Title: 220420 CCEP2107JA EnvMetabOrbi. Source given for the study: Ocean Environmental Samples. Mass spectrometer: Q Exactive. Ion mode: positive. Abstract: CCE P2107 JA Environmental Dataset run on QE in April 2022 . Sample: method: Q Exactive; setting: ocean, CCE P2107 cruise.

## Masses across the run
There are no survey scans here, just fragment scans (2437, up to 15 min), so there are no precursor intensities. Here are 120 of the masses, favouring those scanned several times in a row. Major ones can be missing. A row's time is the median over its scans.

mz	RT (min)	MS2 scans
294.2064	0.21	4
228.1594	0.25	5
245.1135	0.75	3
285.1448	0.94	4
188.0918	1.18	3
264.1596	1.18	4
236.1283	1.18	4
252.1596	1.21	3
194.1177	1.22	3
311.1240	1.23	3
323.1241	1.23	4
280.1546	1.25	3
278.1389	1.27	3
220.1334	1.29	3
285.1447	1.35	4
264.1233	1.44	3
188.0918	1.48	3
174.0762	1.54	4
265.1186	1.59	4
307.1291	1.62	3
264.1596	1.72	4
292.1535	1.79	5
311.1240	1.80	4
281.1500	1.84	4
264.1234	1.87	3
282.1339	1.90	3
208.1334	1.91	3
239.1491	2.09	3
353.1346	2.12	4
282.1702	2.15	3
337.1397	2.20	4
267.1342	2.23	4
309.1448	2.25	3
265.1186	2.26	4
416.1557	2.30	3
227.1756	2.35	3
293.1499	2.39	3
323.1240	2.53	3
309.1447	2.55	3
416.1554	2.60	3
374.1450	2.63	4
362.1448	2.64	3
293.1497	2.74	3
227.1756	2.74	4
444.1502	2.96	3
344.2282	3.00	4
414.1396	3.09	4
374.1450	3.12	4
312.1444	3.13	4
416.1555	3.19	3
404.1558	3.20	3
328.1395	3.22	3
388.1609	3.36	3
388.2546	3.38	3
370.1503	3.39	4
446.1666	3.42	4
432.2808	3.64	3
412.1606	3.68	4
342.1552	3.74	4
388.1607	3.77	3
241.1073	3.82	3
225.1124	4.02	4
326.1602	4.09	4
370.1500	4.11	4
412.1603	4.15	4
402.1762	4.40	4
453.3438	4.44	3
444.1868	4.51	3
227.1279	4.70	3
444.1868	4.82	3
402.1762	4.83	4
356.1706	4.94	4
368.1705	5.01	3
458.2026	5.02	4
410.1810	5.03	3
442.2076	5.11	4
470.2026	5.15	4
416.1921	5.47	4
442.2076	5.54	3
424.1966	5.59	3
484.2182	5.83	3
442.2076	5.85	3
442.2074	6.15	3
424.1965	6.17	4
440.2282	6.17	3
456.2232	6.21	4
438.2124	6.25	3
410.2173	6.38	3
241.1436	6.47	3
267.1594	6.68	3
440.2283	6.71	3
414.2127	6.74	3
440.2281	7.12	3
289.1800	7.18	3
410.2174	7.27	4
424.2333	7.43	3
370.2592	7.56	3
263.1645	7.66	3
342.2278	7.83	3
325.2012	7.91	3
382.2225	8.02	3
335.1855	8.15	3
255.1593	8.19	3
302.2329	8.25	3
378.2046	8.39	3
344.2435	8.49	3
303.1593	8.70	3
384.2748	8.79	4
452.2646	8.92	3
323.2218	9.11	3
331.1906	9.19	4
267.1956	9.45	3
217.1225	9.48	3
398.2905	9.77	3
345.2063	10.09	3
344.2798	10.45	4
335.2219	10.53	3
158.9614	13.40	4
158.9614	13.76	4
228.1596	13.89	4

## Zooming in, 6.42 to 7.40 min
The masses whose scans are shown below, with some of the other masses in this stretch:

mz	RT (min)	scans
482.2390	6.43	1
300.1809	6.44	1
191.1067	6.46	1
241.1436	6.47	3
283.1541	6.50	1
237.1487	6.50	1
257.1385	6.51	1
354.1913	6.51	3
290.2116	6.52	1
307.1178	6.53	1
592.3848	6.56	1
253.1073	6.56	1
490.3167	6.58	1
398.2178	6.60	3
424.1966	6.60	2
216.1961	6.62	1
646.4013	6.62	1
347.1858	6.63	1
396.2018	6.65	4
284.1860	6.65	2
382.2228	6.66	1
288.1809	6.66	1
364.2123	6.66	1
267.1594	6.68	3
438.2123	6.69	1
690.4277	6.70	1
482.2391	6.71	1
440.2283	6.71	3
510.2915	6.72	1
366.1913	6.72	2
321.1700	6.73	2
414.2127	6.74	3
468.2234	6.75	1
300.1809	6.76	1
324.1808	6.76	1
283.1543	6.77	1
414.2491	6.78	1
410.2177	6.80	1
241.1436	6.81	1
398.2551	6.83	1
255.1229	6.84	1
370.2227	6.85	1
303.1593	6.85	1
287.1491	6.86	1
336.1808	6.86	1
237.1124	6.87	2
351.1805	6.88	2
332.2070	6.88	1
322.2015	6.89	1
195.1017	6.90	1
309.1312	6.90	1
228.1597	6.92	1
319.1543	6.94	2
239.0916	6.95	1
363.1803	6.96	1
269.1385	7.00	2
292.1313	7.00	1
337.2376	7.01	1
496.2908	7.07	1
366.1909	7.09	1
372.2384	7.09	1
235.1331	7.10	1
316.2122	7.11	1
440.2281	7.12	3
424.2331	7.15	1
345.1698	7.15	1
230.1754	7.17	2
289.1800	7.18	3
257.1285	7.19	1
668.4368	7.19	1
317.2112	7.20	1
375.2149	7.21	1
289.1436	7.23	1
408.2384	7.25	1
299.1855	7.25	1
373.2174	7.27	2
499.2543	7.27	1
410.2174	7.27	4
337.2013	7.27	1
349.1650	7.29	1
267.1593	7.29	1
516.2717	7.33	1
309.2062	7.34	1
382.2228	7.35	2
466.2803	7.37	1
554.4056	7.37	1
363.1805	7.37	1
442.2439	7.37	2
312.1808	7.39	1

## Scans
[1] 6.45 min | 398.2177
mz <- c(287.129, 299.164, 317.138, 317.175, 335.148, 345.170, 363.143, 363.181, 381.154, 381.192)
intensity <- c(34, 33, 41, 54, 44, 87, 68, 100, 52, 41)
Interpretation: C20H32NO7+; most likely C20H28O7 as [M+NH4]+. No structure assigned. Confidence 0.98.
Peak assignments: 381.192 = C20H29O7+ (loss of NH3); 363.181 = C20H27O6+ (loss of H2O + NH3); 345.170 = C20H25O5+ (loss of 2 H2O + NH3); 317.175 = C19H25O4+; 317.138 = C18H21O5+; 299.164 = C19H23O3+; 287.129 = C17H19O4+

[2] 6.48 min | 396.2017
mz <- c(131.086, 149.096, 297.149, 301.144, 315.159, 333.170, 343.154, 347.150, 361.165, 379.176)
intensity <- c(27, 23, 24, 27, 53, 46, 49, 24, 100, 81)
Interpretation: C20H30NO7+; most likely C20H26O7 as [M+NH4]+. No structure assigned. Confidence 0.96.
Peak assignments: 379.176 = C20H27O7+ (loss of NH3); 361.165 = C20H25O6+ (loss of H2O + NH3); 347.150 = C19H23O6+; 343.154 = C20H23O5+ (loss of 2 H2O + NH3); 333.170 = C19H25O5+ (loss of CH5NO2); 315.159 = C19H23O4+; 301.144 = C18H21O4+; 297.149 = C19H21O3+; 149.096 = C10H13O+; 131.086 = C10H11+

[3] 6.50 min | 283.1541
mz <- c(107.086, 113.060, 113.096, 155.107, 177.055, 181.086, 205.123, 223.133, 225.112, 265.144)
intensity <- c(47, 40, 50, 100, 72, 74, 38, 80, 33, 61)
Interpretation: The ion is C15H23O5+. Confidence 1.00.
Peak assignments: 265.144 = C15H21O4+ (loss of H2O); 225.112 = C12H17O4+ (loss of C3H6O); 223.133 = C13H19O3+ (loss of C2H4O2); 205.123 = C13H17O2+ (loss of C2H6O3); 181.086 = C10H13O3+; 155.107 = C9H15O2+; 113.096 = C7H13O+; 113.060 = C6H9O2+; 107.086 = C8H11+

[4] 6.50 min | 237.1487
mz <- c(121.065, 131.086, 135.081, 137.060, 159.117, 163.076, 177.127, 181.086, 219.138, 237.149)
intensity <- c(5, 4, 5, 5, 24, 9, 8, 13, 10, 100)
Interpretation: C14H21O3+; most likely C14H20O3 as [M+H]+. No structure assigned. Confidence 0.90.
Peak assignments: 237.149 = C14H21O3+ (precursor); 219.138 = C14H19O2+ (loss of H2O); 181.086 = C10H13O3+ (loss of C4H8); 177.127 = C12H17O+ (loss of C2H4O2); 163.076 = C10H11O2+ (loss of C4H10O); 159.117 = C12H15+ (loss of C2H6O3); 137.060 = C8H9O2+; 135.081 = C9H11O+; 131.086 = C10H11+; 121.065 = C8H9O+

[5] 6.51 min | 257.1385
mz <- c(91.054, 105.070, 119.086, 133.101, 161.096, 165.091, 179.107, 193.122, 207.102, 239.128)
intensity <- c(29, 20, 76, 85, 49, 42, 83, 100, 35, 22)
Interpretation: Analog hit: Methyl jasmonate | CCC=CCC1C(=O)CCC1CC(=O)OC | [M+H]+ | delta +31.9898 | +O2. Ion C13H21O5+, neutral C13H20O5. The formula is firmer than the structure.
Peak assignments: 239.128 = C13H19O4+ (loss of H2O); 207.102 = C12H15O3+; 193.122 = C12H17O2+ (loss of CH2O2 + H2O); 179.107 = C11H15O2+ (loss of C2H6O3); 165.091 = C10H13O2+ (loss of C3H8O3); 119.086 = C9H11+; 105.070 = C8H9+; 91.054 = C7H7+

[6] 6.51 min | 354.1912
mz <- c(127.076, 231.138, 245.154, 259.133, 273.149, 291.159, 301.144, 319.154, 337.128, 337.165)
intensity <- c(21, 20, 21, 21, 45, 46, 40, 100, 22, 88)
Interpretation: C18H28NO6+; most likely C18H24O6 as [M+NH4]+. No structure assigned. Confidence 0.98.
Peak assignments: 337.165 = C18H25O6+ (loss of NH3); 319.154 = C18H23O5+ (loss of H2O + NH3); 301.144 = C18H21O4+ (loss of 2 H2O + NH3); 291.159 = C17H23O4+ (loss of CH5NO2); 273.149 = C17H21O3+; 259.133 = C16H19O3+; 245.154 = C16H21O2+; 231.138 = C15H19O2+; 127.076 = C7H11O2+

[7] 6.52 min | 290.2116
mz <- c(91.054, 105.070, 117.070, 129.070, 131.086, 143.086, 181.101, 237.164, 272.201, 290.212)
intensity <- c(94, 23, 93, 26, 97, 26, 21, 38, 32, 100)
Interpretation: The ion is C18H28NO2+. Confidence 0.99.
Peak assignments: 290.212 = C18H28NO2+ (precursor); 272.201 = C18H26NO+ (loss of H2O); 237.164 = C18H21+ (loss of 2 H2O + NH3); 143.086 = C11H11+; 131.086 = C10H11+; 129.070 = C10H9+; 117.070 = C9H9+; 105.070 = C8H9+; 91.054 = C7H7+

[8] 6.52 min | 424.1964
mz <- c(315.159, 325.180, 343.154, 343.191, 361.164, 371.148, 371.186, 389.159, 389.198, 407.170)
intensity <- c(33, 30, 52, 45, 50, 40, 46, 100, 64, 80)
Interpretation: C21H30NO8+; most likely C21H26O8 as [M+NH4]+. No structure assigned. Confidence 0.93.
Peak assignments: 407.170 = C21H27O8+ (loss of NH3); 361.164 = C20H25O6+ (loss of CH5NO2); 343.154 = C20H23O5+; 315.159 = C19H23O4+

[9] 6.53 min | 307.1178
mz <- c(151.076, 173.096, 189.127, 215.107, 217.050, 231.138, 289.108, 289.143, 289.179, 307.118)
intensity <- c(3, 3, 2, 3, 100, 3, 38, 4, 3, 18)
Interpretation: C16H19O6+; most likely C16H18O6 as [M+H]+. No structure assigned. Confidence 0.90.
Peak assignments: 307.118 = C16H19O6+ (precursor); 289.108 = C16H17O5+ (loss of H2O); 217.050 = C12H9O4+ (loss of C4H10O2)

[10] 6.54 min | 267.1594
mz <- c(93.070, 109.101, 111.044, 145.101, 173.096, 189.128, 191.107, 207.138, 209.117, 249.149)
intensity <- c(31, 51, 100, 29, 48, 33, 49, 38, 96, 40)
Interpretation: The ion is C15H23O4+. Confidence 1.00.
Peak assignments: 249.149 = C15H21O3+ (loss of H2O); 209.117 = C12H17O3+ (loss of C3H6O); 207.138 = C13H19O2+ (loss of C2H4O2); 191.107 = C12H15O2+ (loss of C3H8O2); 189.128 = C13H17O+ (loss of C2H6O3); 173.096 = C12H13O+; 111.044 = C6H7O2+; 109.101 = C8H13+; 93.070 = C7H9+

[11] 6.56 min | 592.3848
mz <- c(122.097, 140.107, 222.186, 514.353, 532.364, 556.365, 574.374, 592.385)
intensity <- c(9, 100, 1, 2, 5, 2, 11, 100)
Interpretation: The ion is C33H54NO8+. Confidence 0.91.
Peak assignments: 592.385 = C33H54NO8+ (precursor); 574.374 = C33H52NO7+ (loss of H2O); 532.364 = C31H50NO6+ (loss of C2H4O2); 140.107 = C8H14NO+; 122.097 = C8H12N+

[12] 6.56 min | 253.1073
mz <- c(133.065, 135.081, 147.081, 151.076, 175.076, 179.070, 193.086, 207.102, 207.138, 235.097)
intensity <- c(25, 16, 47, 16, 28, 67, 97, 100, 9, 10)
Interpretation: The ion is C13H17O5+. Confidence 1.00.
Peak assignments: 235.097 = C13H15O4+ (loss of H2O); 207.102 = C12H15O3+ (loss of CH2O2); 193.086 = C11H13O3+ (loss of C2H4O2); 179.070 = C10H11O3+ (loss of C3H6O2); 175.076 = C11H11O2+ (loss of C2H6O3); 151.076 = C9H11O2+; 147.081 = C10H11O+; 135.081 = C9H11O+; 133.065 = C9H9O+

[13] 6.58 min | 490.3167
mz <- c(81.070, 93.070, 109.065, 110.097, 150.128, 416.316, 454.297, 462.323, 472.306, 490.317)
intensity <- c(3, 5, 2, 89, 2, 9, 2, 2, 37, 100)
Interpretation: The ion is C28H44NO6+. Confidence 1.00.
Peak assignments: 490.317 = C28H44NO6+ (precursor); 472.306 = C28H42NO5+ (loss of H2O); 416.316 = C26H42NO3+ (loss of C2H2O3); 110.097 = C7H12N+; 93.070 = C7H9+

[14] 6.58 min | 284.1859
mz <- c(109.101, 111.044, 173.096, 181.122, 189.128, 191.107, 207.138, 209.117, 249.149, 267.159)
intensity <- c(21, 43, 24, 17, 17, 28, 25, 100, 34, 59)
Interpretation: C15H26NO4+; most likely C15H22O4 as [M+NH4]+. No structure assigned. Confidence 1.00.
Peak assignments: 267.159 = C15H23O4+ (loss of NH3); 249.149 = C15H21O3+ (loss of H2O + NH3); 209.117 = C12H17O3+ (loss of C3H9NO); 207.138 = C13H19O2+ (loss of C2H7NO2); 191.107 = C12H15O2+; 189.128 = C13H17O+; 181.122 = C11H17O2+; 173.096 = C12H13O+; 111.044 = C6H7O2+; 109.101 = C8H13+

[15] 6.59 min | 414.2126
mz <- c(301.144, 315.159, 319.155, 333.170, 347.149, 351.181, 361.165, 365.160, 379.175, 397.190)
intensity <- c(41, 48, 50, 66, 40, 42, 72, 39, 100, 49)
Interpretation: C20H32NO8+; most likely C20H28O8 as [M+NH4]+. No structure assigned. Confidence 0.97.
Peak assignments: 379.175 = C20H27O7+ (loss of H2O + NH3); 365.160 = C19H25O7+; 361.165 = C20H25O6+ (loss of 2 H2O + NH3); 351.181 = C19H27O6+ (loss of CH5NO2); 347.149 = C19H23O6+; 333.170 = C19H25O5+; 319.155 = C18H23O5+; 315.159 = C19H23O4+; 301.144 = C18H21O4+

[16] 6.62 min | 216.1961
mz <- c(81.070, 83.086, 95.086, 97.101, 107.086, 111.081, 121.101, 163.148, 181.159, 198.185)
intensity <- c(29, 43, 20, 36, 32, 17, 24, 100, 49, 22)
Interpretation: The ion is C12H26NO2+. Confidence 1.00.
Peak assignments: 198.185 = C12H24NO+ (loss of H2O); 181.159 = C12H21O+ (loss of H2O + NH3); 163.148 = C12H19+ (loss of 2 H2O + NH3); 111.081 = C7H11O+; 107.086 = C8H11+; 97.101 = C7H13+; 95.086 = C7H11+; 83.086 = C6H11+; 81.070 = C6H9+

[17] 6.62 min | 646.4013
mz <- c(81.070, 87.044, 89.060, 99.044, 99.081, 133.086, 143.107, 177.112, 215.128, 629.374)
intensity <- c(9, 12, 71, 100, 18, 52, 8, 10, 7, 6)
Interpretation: C29H60NO14+; most likely C29H56O14 as [M+NH4]+. No structure assigned. Confidence 0.98.
Peak assignments: 629.374 = C29H57O14+ (loss of NH3); 215.128 = C11H19O4+; 177.112 = C8H17O4+; 143.107 = C8H15O2+; 99.081 = C6H11O+; 99.044 = C5H7O2+; 89.060 = C4H9O2+; 87.044 = C4H7O2+; 81.070 = C6H9+
Chance of each structure for C29H56O14 [M+NH4]+: C#CCOCCOCCOCCOCCOCCOCCOCCOCCOCCOCCOCCOCCOCCO: 0.21; not listed: 0.79

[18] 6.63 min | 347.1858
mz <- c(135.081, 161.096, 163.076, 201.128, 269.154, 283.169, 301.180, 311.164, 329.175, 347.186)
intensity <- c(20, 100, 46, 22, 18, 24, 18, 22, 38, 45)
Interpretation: The ion is C20H27O5+. Confidence 1.00.
Peak assignments: 347.186 = C20H27O5+ (precursor); 329.175 = C20H25O4+ (loss of H2O); 311.164 = C20H23O3+ (loss of 2 H2O); 301.180 = C19H25O3+ (loss of CH2O2); 283.169 = C19H23O2+ (loss of CH2O2 + H2O); 269.154 = C18H21O2+ (loss of C2H6O3); 201.128 = C14H17O+; 163.076 = C10H11O2+; 161.096 = C11H13O+; 135.081 = C9H11O+

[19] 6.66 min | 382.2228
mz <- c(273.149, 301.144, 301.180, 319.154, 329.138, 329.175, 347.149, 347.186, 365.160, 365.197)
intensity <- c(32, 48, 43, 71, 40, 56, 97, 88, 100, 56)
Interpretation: C20H32NO6+; most likely C20H28O6 as [M+NH4]+. No structure assigned. Confidence 0.97.
Peak assignments: 365.197 = C20H29O6+ (loss of NH3); 347.186 = C20H27O5+ (loss of H2O + NH3); 329.175 = C20H25O4+ (loss of 2 H2O + NH3); 319.154 = C18H23O5+; 301.180 = C19H25O3+; 301.144 = C18H21O4+; 273.149 = C17H21O3+

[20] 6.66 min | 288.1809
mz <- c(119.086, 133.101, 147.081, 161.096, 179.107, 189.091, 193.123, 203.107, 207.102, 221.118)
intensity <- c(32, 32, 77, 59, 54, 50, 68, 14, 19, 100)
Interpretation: The ion is C14H26NO5+. Confidence 1.00.
Peak assignments: 221.118 = C13H17O3+; 207.102 = C12H15O3+; 203.107 = C13H15O2+; 193.123 = C12H17O2+; 189.091 = C12H13O2+; 179.107 = C11H15O2+; 161.096 = C11H13O+; 147.081 = C10H11O+; 119.086 = C9H11+

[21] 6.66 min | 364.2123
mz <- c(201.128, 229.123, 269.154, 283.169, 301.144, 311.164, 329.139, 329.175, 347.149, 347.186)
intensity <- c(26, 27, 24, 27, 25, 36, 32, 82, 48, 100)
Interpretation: C20H30NO5+; most likely C20H26O5 as [M+NH4]+. No structure assigned. Confidence 0.99.
Peak assignments: 347.186 = C20H27O5+ (loss of NH3); 329.175 = C20H25O4+ (loss of H2O + NH3); 311.164 = C20H23O3+ (loss of 2 H2O + NH3); 301.144 = C18H21O4+; 283.169 = C19H23O2+; 269.154 = C18H21O2+; 229.123 = C15H17O2+; 201.128 = C14H17O+

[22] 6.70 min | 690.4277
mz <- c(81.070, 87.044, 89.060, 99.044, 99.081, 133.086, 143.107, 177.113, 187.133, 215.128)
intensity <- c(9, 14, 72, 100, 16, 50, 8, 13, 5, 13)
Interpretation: C31H64NO15+; most likely C31H60O15 as [M+NH4]+. No structure assigned. Confidence 0.98. Likely class: Organooxygen compounds.
Peak assignments: 215.128 = C11H19O4+; 187.133 = C10H19O3+; 177.113 = C8H17O4+; 143.107 = C8H15O2+; 99.081 = C6H11O+; 99.044 = C5H7O2+; 89.060 = C4H9O2+; 87.044 = C4H7O2+; 81.070 = C6H9+
Chance of each structure for C31H60O15 [M+NH4]+: C#CCOCCOCCOCCOCCOCCOCCOCCOCCOCCOCCOCCOCCOCCOCCO: 0.19; C=CC(=O)OCCOCCOCCOCCOCCOCCOCCOCCOCCOCCOCCOCCOCCOCC: 0.06; not listed: 0.75

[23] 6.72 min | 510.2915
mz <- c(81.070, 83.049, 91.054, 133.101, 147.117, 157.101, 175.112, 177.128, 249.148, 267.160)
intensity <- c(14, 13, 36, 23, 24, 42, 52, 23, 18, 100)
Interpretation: Ion formula probably C23H44NO11+. Confidence 0.75.
Peak assignments: 267.160 = C15H23O4+; 249.148 = C15H21O3+; 177.128 = C12H17O+; 175.112 = C12H15O+; 157.101 = C12H13+; 147.117 = C11H15+; 91.054 = C7H7+; 83.049 = C5H7O+; 81.070 = C6H9+

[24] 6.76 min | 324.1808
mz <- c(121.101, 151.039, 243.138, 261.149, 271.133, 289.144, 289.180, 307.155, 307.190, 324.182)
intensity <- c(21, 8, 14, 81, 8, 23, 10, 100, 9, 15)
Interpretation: C17H26NO5+; most likely C17H22O5 as [M+NH4]+. No structure assigned. Confidence 0.98.
Peak assignments: 324.182 = C17H26NO5+ (precursor); 307.155 = C17H23O5+ (loss of NH3); 289.144 = C17H21O4+ (loss of H2O + NH3); 271.133 = C17H19O3+ (loss of 2 H2O + NH3); 261.149 = C16H21O3+ (loss of CH5NO2); 243.138 = C16H19O2+; 151.039 = C8H7O3+

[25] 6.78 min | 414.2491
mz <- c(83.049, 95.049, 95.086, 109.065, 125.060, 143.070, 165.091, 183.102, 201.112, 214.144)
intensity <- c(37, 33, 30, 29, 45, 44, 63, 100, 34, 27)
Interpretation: C21H36NO7+; most likely C21H35NO7 as [M+H]+. No structure assigned. Confidence 0.90.
Peak assignments: 214.144 = C11H20NO3+; 201.112 = C10H17O4+; 183.102 = C10H15O3+; 165.091 = C10H13O2+; 143.070 = C7H11O3+; 125.060 = C7H9O2+; 109.065 = C7H9O+; 95.086 = C7H11+; 95.049 = C6H7O+; 83.049 = C5H7O+

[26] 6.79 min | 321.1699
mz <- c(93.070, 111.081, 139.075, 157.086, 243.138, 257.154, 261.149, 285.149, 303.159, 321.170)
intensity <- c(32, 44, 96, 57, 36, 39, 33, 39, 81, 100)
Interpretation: The ion is C18H25O5+. Confidence 1.00.
Peak assignments: 321.170 = C18H25O5+ (precursor); 303.159 = C18H23O4+ (loss of H2O); 285.149 = C18H21O3+ (loss of 2 H2O); 261.149 = C16H21O3+ (loss of C2H4O2); 257.154 = C17H21O2+ (loss of CH2O2 + H2O); 243.138 = C16H19O2+ (loss of C2H6O3); 157.086 = C8H13O3+; 139.075 = C8H11O2+; 111.081 = C7H11O+; 93.070 = C7H9+

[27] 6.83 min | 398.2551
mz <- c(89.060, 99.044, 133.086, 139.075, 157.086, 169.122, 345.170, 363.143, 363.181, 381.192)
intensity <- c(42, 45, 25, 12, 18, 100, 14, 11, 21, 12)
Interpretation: Fragments with one fitting formula: 169.122 C10H17O2+, 157.086 C8H13O3+, 139.075 C8H11O2+, 99.044 C5H7O2+, 89.060 C4H9O2+. Formula candidates: C21H36NO6+ 0.09. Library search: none.

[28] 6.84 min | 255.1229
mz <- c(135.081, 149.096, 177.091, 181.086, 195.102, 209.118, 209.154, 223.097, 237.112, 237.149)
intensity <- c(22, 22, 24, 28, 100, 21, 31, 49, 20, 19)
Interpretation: C13H19O5+; most likely C13H18O5 as [M+H]+. No structure assigned. Confidence 0.87.
Peak assignments: 237.112 = C13H17O4+ (loss of H2O); 223.097 = C12H15O4+ (loss of CH4O); 209.118 = C12H17O3+ (loss of CH2O2); 195.102 = C11H15O3+ (loss of C2H4O2); 181.086 = C10H13O3+ (loss of C3H6O2); 177.091 = C11H13O2+ (loss of C2H6O3); 149.096 = C10H13O+; 135.081 = C9H11O+

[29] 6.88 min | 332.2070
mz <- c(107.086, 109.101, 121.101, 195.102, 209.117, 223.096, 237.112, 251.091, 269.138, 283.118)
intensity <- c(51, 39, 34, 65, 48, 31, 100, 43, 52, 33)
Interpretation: Ion formula probably C16H30NO6+. Confidence 0.84.
Peak assignments: 269.138 = C14H21O5+; 237.112 = C13H17O4+; 109.101 = C8H13+; 107.086 = C8H11+

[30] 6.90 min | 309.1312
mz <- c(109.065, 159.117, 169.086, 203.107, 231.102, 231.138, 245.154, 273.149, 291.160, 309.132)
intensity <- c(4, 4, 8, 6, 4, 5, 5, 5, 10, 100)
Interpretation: The ion is C14H22NaO6+. This ion alone may not settle the call. Confidence 0.96.
Peak assignments: 309.132 = C14H22NaO6+ (precursor); 231.102 = C14H15O3+; 203.107 = C13H15O2+; 169.086 = C9H13O3+; 159.117 = C12H15+; 109.065 = C7H9O+

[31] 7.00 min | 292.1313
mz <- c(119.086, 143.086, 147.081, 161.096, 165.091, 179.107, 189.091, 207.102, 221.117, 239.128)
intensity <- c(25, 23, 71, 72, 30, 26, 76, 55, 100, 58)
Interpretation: Formula candidates: C12H23NO5P+ 0.58. The first would be C12H22NO5P as [M+H]+. Under C12H23NO5P+: peaks explained: 189.091 C12H13O2+, 179.107 C11H15O2+, 165.091 C10H13O2+, 161.096 C11H13O+, 147.081 C10H11O+, 143.086 C11H11+, 119.086 C9H11+. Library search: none.

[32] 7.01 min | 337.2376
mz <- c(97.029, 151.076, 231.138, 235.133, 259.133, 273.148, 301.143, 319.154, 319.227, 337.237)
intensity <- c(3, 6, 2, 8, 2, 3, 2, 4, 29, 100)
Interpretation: Tentatively PGB1, CCCCCC(O)C=CC1=C(CCCCCCC(=O)O)C(=O)CC1 or a related isomer (C20H32O4, [M+H]+). Confidence 0.56.
Peak assignments: 337.237 = C20H33O4+ (precursor); 319.227 = C20H31O3+ (loss of H2O); 235.133 = C14H19O3+; 151.076 = C9H11O2+; 97.029 = C5H5O2+
Chance of each structure for C20H32O4 [M+H]+: PGB1, CCCCCC(O)C=CC1=C(CCCCCCC(=O)O)C(=O)CC1: 0.13; not listed: 0.87

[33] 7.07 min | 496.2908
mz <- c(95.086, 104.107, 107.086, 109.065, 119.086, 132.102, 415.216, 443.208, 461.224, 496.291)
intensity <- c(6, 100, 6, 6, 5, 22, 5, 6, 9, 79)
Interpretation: Formula candidates: C26H42NO8+ 0.51. Under C26H42NO8+: fragment formulas: 119.086 C9H11+, 109.065 C7H9O+, 107.086 C8H11+, 95.086 C7H11+. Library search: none.

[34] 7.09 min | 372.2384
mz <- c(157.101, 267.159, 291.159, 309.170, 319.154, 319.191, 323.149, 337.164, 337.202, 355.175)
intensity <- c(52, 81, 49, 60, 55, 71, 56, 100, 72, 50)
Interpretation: C19H34NO6+; most likely C19H30O6 as [M+NH4]+. No structure assigned. Confidence 0.94.
Peak assignments: 337.202 = C19H29O5+ (loss of H2O + NH3); 319.191 = C19H27O4+ (loss of 2 H2O + NH3); 309.170 = C17H25O5+; 291.159 = C17H23O4+; 267.159 = C15H23O4+; 157.101 = C12H13+

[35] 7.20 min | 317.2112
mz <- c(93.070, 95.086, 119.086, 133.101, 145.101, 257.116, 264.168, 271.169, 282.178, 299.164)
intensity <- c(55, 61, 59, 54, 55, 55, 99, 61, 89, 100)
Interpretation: C20H29O3+; most likely C20H28O3 as [M+H]+. No structure assigned. Confidence 0.85.
Peak assignments: 271.169 = C18H23O2+ (loss of C2H6O); 119.086 = C9H11+; 95.086 = C7H11+; 93.070 = C7H9+
Chance of each structure for C20H28O3 [M+H]+: Gestronol, CC(=O)C1(O)CCC2C3CCC4=CC(=O)CCC4C3CCC21C: 0.12; CCC=CCC=CC=CC=CC1OC(=O)CCCC=CCC1O: 0.03; not listed: 0.85

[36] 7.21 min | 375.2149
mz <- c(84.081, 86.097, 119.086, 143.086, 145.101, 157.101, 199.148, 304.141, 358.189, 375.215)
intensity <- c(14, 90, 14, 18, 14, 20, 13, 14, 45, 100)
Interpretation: Neutral losses: NH3 to 358.189. Fragments with one fitting formula: 157.101 C12H13+, 143.086 C11H11+, 119.086 C9H11+, 86.097 C5H12N+, 84.081 C5H10N+. No formula scored well. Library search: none.

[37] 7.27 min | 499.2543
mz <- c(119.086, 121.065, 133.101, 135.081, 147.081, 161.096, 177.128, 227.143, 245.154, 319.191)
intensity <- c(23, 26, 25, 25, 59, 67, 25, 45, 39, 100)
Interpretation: C25H39O10+; most likely C25H38O10 as [M+H]+. No structure assigned. Confidence 0.77.
Peak assignments: 319.191 = C19H27O4+; 245.154 = C16H21O2+; 227.143 = C16H19O+; 177.128 = C12H17O+; 161.096 = C11H13O+; 147.081 = C10H11O+; 135.081 = C9H11O+; 121.065 = C8H9O+; 119.086 = C9H11+

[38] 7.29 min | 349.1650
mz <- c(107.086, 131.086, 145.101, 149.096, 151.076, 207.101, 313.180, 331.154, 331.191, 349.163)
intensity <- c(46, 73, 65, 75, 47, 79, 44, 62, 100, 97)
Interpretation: The ion is C19H25O6+. Confidence 1.00.
Peak assignments: 349.163 = C19H25O6+ (precursor); 331.154 = C19H23O5+ (loss of H2O); 207.101 = C12H15O3+; 151.076 = C9H11O2+; 149.096 = C10H13O+; 131.086 = C10H11+; 107.086 = C8H11+

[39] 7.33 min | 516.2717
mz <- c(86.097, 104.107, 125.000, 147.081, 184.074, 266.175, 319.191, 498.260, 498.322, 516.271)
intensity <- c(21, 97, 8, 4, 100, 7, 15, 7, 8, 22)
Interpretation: Tentatively the lipid LPC 17:5;O (C25H42NO8P, [M+H]+). Confidence 0.73.
Peak assignments: 516.271 = C25H43NO8P+ (precursor); 319.191 = C19H27O4+; 266.175 = C15H24NO3+; 184.074 = C5H15NO4P+; 147.081 = C10H11O+; 125.000 = C2H6O4P+; 104.107 = C5H14NO+; 86.097 = C5H12N+

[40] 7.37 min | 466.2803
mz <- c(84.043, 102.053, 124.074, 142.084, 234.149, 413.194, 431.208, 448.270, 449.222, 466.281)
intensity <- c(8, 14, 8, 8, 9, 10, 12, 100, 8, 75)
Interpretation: The ion is C25H40NO7+. This scan alone may not settle the call. Confidence 0.95.
Peak assignments: 466.281 = C25H40NO7+ (precursor); 448.270 = C25H38NO6+ (loss of H2O); 234.149 = C14H20NO2+

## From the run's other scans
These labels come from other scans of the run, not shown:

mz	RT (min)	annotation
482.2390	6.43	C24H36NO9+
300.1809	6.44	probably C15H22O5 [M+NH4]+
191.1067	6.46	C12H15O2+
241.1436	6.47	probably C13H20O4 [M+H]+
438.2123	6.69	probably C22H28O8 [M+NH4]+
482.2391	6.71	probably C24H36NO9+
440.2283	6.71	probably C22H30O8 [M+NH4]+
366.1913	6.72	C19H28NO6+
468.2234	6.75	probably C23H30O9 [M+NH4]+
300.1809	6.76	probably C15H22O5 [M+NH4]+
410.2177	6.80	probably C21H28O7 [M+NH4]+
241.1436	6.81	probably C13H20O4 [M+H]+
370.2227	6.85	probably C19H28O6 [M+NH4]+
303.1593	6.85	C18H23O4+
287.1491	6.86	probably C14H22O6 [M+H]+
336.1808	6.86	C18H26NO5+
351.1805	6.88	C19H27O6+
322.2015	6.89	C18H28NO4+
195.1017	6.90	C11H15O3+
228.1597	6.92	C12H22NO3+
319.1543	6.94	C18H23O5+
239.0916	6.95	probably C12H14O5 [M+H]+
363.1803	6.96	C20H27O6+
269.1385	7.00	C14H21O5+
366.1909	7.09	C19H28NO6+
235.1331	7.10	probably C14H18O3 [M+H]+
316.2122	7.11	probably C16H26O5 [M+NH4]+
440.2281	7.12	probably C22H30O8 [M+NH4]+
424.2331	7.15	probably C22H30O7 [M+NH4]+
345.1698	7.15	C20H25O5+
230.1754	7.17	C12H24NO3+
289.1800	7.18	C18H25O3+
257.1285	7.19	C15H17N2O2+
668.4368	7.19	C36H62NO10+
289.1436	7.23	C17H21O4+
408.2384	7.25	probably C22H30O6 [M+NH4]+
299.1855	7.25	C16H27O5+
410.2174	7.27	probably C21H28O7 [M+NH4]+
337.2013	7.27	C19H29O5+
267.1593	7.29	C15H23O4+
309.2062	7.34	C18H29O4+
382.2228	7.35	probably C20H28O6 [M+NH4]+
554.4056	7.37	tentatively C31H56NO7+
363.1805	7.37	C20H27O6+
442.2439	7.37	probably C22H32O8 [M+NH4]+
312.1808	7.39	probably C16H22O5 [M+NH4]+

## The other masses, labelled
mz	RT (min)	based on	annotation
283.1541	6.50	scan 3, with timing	probably [M+H]+ of the molecule that gives 300.1809 (C15H22O5)
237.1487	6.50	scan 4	probably C14H20O3 [M+H]+
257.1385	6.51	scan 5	probably C13H20O5 [M+H]+
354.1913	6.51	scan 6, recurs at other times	probably C18H24O6 [M+NH4]+ (perhaps background, or a peak's tail)
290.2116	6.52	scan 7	C18H28NO2+
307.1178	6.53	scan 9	probably C16H18O6 [M+H]+
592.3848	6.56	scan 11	C33H54NO8+
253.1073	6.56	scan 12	C13H17O5+
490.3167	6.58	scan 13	C28H44NO6+
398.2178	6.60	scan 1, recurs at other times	probably C20H28O7 [M+NH4]+ (perhaps background, or a peak's tail)
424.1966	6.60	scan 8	probably C21H26O8 [M+NH4]+
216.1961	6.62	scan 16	C12H26NO2+
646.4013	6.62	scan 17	probably C29H56O14 [M+NH4]+
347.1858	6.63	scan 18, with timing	probably [M+H-H2O]+ of the molecule that gives 382.2228 (C20H28O6)
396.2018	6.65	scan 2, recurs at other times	probably C20H26O7 [M+NH4]+ (perhaps background, or a peak's tail)
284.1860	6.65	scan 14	probably C15H22O4 [M+NH4]+
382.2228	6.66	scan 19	probably C20H28O6 [M+NH4]+
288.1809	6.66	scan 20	C14H26NO5+
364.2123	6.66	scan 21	probably C20H26O5 [M+NH4]+
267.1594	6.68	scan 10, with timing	probably [M+H]+ of the molecule that gives 284.1860 (C15H22O4)
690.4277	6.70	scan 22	probably C31H60O15 [M+NH4]+
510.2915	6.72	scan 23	tentatively C23H44NO11+
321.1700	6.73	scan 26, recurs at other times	C18H25O5+ (perhaps background, or a peak's tail)
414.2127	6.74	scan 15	probably C20H28O8 [M+NH4]+
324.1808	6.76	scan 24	probably C17H22O5 [M+NH4]+
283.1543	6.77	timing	probably [M+H]+ of the molecule that gives 300.1809 (C15H22O5)
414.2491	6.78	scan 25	probably C21H35NO7 [M+H]+
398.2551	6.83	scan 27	no label
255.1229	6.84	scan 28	probably C13H18O5 [M+H]+
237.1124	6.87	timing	probably [M+H-H2O]+ of the molecule that gives 255.1229 (C13H18O5)
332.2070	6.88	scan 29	tentatively C16H30NO6+
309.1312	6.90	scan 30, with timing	probably [M+Na]+ of the molecule that gives 287.1491 (C14H22O6)
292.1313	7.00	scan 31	no label
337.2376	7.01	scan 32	tentatively PGB1 or an isomer, C20H32O4 [M+H]+
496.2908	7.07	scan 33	no label
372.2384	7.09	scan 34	probably C19H30O6 [M+NH4]+
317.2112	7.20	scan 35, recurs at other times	probably C20H28O3 [M+H]+ (perhaps background, or a peak's tail)
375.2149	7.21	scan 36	no label
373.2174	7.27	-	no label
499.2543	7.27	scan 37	probably C25H38O10 [M+H]+
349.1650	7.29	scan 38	C19H25O6+
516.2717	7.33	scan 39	tentatively LPC 17:5;O, C25H42NO8P [M+H]+
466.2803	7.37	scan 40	probably C25H40NO7+

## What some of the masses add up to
- At 6.44 min, 2 masses probably come from one molecule, C15H22O5: 300.1809 [M+NH4]+ and 283.1541 [M+H]+.
- At 6.65 min, 2 masses probably come from one molecule, C15H22O4: 284.1860 [M+NH4]+ and 267.1594 [M+H]+.
- At 6.66 min, 2 masses probably come from one molecule, C20H28O6: 382.2228 [M+NH4]+ and 347.1858 [M+H-H2O]+.
- At 6.76 min, 2 masses probably come from one molecule, C15H22O5: 300.1809 [M+NH4]+ and 283.1543 [M+H]+.
- At 6.84 min, 2 masses probably come from one molecule, C13H18O5: 255.1229 [M+H]+ and 237.1124 [M+H-H2O]+.
- At 6.86 min, 2 masses probably come from one molecule, C14H22O6: 287.1491 [M+H]+ and 309.1312 [M+Na]+.